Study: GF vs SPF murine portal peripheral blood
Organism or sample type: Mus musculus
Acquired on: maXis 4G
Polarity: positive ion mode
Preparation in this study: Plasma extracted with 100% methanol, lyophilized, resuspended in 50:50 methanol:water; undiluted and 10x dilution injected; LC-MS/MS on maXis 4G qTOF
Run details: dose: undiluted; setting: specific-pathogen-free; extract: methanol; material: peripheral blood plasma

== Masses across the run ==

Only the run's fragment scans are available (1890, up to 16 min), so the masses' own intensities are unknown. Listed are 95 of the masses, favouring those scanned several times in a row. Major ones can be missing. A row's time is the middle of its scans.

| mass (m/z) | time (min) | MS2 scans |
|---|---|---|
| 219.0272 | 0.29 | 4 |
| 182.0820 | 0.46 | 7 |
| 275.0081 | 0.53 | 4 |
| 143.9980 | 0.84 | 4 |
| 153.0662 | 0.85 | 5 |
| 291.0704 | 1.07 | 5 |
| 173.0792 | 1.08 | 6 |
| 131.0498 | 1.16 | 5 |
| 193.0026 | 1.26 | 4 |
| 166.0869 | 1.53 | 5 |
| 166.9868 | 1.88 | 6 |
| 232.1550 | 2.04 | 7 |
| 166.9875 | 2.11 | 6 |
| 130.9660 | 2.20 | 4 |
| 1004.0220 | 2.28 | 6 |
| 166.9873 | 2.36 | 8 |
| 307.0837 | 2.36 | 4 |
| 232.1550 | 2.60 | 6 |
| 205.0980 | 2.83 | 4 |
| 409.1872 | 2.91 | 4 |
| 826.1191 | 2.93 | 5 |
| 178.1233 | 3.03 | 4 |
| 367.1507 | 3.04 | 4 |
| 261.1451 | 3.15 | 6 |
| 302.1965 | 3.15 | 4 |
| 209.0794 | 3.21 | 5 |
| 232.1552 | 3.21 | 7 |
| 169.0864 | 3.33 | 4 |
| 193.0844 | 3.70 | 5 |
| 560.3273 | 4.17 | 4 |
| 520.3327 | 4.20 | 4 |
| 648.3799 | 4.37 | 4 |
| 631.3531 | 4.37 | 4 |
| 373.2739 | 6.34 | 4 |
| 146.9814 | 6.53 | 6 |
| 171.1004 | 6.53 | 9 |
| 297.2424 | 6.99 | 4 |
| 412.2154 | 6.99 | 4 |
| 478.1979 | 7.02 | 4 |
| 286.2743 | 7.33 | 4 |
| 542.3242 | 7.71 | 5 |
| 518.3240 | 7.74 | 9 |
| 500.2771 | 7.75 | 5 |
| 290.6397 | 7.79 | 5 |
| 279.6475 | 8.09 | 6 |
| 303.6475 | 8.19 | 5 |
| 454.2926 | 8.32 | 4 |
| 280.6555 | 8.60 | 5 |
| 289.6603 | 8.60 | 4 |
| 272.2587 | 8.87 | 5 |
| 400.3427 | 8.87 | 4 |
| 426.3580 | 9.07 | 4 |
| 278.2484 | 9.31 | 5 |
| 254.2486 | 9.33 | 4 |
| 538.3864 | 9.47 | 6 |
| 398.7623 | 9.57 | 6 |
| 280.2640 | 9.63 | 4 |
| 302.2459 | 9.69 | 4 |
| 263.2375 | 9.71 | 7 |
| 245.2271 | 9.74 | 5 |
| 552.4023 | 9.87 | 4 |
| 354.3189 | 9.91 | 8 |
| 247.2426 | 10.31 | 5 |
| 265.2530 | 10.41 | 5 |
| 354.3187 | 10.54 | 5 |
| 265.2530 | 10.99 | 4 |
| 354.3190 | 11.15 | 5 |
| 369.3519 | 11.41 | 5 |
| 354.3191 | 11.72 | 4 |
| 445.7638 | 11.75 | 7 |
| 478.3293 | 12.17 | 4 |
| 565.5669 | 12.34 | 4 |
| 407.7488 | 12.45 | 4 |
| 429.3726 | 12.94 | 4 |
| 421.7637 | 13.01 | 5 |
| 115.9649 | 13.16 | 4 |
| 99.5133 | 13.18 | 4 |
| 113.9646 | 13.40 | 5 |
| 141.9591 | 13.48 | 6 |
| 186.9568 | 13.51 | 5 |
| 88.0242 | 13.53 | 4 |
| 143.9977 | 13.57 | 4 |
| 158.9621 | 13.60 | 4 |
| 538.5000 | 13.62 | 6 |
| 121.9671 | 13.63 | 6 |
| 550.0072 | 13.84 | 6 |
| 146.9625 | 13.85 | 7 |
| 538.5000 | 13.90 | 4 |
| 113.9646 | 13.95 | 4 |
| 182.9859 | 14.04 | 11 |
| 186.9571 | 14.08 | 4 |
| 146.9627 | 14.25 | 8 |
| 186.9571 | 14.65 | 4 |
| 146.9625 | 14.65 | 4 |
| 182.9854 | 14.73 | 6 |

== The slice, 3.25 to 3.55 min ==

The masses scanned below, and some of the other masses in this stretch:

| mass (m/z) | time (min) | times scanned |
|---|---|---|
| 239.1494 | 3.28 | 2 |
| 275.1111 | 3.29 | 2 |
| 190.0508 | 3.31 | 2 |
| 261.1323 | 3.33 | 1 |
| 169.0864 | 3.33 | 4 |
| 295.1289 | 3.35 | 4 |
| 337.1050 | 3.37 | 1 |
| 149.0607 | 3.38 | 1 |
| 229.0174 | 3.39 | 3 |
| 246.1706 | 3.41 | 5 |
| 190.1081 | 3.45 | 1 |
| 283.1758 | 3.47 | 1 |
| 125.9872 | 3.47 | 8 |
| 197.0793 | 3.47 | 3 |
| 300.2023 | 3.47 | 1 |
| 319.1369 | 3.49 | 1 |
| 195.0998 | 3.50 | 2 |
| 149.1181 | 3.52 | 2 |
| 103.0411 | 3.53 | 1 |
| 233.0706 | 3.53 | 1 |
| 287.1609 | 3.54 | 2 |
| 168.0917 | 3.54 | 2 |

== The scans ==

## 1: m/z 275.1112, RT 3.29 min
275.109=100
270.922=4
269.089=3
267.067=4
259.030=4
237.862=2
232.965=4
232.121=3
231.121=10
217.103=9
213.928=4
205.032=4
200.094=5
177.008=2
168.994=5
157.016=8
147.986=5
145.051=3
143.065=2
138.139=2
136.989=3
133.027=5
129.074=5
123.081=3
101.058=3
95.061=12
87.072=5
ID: Fragments with one fitting formula: 123.081 C8H11O+, 95.061 C5H7N2+.

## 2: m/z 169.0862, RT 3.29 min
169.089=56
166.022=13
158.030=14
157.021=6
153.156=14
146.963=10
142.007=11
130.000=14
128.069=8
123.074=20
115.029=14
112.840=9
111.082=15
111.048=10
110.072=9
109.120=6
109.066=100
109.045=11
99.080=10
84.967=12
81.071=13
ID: Precursor loses C2H4O2 to 109.066. Fragments with one fitting formula: 109.066 C7H9O+, 81.071 C6H9+.

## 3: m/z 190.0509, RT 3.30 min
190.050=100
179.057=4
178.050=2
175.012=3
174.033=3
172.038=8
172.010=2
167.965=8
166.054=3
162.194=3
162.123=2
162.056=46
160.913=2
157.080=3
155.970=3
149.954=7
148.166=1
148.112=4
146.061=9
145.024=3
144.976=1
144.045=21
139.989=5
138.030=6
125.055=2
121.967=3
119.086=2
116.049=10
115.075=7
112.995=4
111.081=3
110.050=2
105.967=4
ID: C10H8NO3+; most likely C10H7NO3 as [M+H]+. No structure assigned. A better scan would help confirm this.
Assigned peaks:
116.049 C8H6N+ (loss of C2H2O3)
144.045 C9H6NO+ (loss of CH2O2)
146.061 C9H8NO+ (loss of CO2)
162.056 C9H8NO2+ (loss of CO)
190.050 C10H8NO3+ (precursor)

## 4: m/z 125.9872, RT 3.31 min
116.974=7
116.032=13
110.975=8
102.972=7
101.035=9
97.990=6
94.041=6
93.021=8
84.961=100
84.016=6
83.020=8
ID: Likely inorganic or metal-containing ion. A better scan would help confirm this.

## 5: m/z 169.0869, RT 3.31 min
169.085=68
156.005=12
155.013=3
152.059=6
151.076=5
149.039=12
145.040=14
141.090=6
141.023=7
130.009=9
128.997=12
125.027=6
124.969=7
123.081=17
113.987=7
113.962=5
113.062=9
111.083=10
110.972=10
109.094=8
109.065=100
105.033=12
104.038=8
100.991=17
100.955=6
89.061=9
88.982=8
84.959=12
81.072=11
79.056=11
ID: Precursor loses CH2O2 to 123.081. Fragments with one fitting formula: 123.081 C8H11O+, 89.061 C4H9O2+.

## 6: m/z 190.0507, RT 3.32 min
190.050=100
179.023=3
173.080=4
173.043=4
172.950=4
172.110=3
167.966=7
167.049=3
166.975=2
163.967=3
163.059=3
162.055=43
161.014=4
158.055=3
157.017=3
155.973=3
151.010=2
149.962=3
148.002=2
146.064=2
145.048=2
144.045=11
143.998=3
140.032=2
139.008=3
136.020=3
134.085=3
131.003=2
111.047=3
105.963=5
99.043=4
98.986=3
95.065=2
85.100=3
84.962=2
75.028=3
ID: C10H8NO3+; most likely C10H7NO3 as [M+H]+. No structure assigned. A better scan would help confirm this.
Assigned peaks:
144.045 C9H6NO+ (loss of CH2O2)
162.055 C9H8NO2+ (loss of CO)
190.050 C10H8NO3+ (precursor)

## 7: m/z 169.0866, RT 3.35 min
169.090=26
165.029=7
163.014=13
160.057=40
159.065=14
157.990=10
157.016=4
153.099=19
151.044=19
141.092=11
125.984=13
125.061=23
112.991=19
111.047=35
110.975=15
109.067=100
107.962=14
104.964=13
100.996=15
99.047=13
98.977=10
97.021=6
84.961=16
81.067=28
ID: Ion formula C9H13O3+; adduct and structure open. A better scan would help confirm this. Some main peaks are unassigned, so the spectrum may be mixed.

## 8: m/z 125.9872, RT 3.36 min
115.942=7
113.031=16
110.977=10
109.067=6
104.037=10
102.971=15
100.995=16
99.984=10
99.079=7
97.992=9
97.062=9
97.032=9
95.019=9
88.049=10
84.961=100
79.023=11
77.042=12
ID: Likely inorganic or metal-containing ion. A better scan would help confirm this.

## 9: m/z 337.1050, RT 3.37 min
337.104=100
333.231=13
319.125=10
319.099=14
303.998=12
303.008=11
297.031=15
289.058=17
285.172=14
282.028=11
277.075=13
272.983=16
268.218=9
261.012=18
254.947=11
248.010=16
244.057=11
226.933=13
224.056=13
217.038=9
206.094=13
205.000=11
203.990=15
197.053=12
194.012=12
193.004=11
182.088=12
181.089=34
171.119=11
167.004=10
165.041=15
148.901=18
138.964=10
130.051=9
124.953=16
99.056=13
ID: Fragments with one fitting formula: 130.051 C5H8NO3+, 99.056 C4H7N2O+.

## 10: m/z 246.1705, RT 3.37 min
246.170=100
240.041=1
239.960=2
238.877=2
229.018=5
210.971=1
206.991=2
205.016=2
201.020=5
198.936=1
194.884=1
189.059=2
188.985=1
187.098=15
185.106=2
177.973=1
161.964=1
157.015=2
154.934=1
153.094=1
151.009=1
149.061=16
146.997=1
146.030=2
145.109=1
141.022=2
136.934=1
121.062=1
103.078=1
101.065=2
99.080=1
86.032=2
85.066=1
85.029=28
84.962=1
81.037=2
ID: Ion formula C12H24NO4+; adduct and structure open.
Assigned peaks:
85.029 C4H5O2+ (loss of C8H19NO2)
85.066 C5H9O+ (loss of C7H15NO3)
99.080 C6H11O+ (loss of C6H13NO3)
187.098 C9H15O4+ (loss of C3H9N)
246.170 C12H24NO4+ (precursor)

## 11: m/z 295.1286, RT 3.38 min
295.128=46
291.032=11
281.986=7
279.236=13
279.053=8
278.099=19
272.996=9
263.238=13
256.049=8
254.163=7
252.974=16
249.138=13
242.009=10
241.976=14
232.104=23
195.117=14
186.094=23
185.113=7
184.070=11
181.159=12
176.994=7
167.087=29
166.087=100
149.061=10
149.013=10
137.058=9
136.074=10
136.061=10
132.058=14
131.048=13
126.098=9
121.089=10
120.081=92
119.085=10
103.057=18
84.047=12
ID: Tentatively Glutamylphenylalanine, NC(CCC(=O)NC(Cc1ccccc1)C(=O)O)C(=O)O (C14H18N2O5, [M+H]+).

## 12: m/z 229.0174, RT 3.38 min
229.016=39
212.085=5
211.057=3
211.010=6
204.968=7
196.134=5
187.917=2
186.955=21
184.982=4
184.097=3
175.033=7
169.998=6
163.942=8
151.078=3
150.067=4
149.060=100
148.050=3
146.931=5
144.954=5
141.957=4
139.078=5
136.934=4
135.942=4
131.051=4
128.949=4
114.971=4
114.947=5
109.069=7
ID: Tentative formulas, best first: C9H9O5S+, score 0.20.

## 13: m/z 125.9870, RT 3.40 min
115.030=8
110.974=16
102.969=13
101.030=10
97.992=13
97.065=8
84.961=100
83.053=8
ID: Likely inorganic or metal-containing ion.

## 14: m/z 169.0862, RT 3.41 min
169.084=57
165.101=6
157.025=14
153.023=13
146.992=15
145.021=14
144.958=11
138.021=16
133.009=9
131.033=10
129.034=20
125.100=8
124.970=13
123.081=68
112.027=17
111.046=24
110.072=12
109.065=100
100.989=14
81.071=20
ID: Precursor loses CH2O2 to 123.081, C2H4O2 to 109.065. Fragments with one fitting formula: 110.072 C5H8N3+. Tentative formulas, best first: C9H13O3+, score 0.22.

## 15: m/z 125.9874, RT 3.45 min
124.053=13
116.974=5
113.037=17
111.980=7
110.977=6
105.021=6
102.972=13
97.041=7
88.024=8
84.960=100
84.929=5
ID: Likely inorganic or metal-containing ion.

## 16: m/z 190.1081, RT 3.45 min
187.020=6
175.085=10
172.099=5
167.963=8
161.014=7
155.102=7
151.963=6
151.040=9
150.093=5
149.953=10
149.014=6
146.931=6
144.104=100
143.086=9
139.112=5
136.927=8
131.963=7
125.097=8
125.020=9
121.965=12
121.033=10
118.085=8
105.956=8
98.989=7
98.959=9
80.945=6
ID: Ion formula C8H16NO4+; adduct and structure open. A better scan would help confirm this.

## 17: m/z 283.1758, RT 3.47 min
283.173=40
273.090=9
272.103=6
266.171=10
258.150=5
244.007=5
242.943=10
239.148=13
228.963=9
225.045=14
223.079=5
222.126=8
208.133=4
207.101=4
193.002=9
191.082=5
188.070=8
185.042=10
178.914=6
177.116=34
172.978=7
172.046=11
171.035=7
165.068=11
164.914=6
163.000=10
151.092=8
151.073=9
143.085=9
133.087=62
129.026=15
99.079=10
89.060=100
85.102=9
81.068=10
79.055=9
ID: Tentatively Hexaethylene glycol, OCCOCCOCCOCCOCCOCCO (C12H26O7, [M+H]+). Likely class: Organooxygen compounds.
Assigned peaks:
79.055 C6H7+
85.102 C6H13+ (loss of C6H14O7)
89.060 C4H9O2+ (loss of C8H18O5)
133.087 C6H13O3+ (loss of C6H14O4)
Structure candidates for C12H26O7 [M+H]+, most likely first:
Hexaethylene glycol, OCCOCCOCCOCCOCCOCCO: 56%
not listed: 44%

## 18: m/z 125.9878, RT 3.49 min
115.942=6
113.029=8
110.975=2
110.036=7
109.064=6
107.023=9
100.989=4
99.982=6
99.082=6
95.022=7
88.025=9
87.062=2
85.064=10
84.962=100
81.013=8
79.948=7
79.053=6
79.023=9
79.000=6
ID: Likely inorganic or metal-containing ion. A better scan would help confirm this.

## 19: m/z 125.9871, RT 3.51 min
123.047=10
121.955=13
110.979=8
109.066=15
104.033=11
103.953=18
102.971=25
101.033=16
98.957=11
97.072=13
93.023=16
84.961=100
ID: Tentative composition C3H6Cl2N+.

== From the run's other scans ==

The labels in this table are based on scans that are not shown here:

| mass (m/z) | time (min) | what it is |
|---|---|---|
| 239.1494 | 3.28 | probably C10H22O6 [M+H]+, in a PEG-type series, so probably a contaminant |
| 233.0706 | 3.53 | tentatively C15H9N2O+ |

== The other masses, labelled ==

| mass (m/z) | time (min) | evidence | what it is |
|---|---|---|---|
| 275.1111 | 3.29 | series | likely an ethoxylated polymer, in a series with steps of C2H4O |
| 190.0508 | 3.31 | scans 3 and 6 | probably C10H7NO3 [M+H]+ |
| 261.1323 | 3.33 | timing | probably [M+Na]+ of the molecule that gives 239.1494 (C10H22O6), in a PEG-type series, so probably a contaminant |
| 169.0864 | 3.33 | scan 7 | probably C9H13O3+ (the spectrum may be mixed) |
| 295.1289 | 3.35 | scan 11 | tentatively Glutamylphenylalanine, C14H18N2O5 [M+H]+ |
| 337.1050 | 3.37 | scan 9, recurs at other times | unassigned (perhaps background, or a peak's tail) |
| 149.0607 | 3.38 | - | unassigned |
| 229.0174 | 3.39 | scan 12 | unassigned |
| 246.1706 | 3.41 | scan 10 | C12H24NO4+ |
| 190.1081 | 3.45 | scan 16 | probably C8H16NO4+ |
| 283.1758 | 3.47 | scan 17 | tentatively Hexaethylene glycol, C12H26O7 [M+H]+, usually a lab contaminant |
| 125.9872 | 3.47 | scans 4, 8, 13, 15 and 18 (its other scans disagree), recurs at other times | probably an inorganic or metal-containing ion (perhaps background, or a peak's tail) |
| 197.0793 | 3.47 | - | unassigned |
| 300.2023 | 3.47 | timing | probably [M+NH4]+ of the molecule that gives 283.1758 (tentatively Hexaethylene glycol), usually a lab contaminant |
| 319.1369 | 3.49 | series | likely an ethoxylated polymer, in a series with steps of C2H4O |
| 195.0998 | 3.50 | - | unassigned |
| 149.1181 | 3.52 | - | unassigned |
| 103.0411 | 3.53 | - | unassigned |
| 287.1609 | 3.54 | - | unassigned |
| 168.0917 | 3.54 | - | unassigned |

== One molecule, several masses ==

- At 3.28 min, 2 masses probably come from one molecule, C10H22O6, in a PEG-type series, so probably a contaminant: 239.1494 [M+H]+ and 261.1323 [M+Na]+.
- At 3.47 min, 2 masses probably come from one molecule, tentatively Hexaethylene glycol (C12H26O7), usually a lab contaminant: 283.1758 [M+H]+ and 300.2023 [M+NH4]+.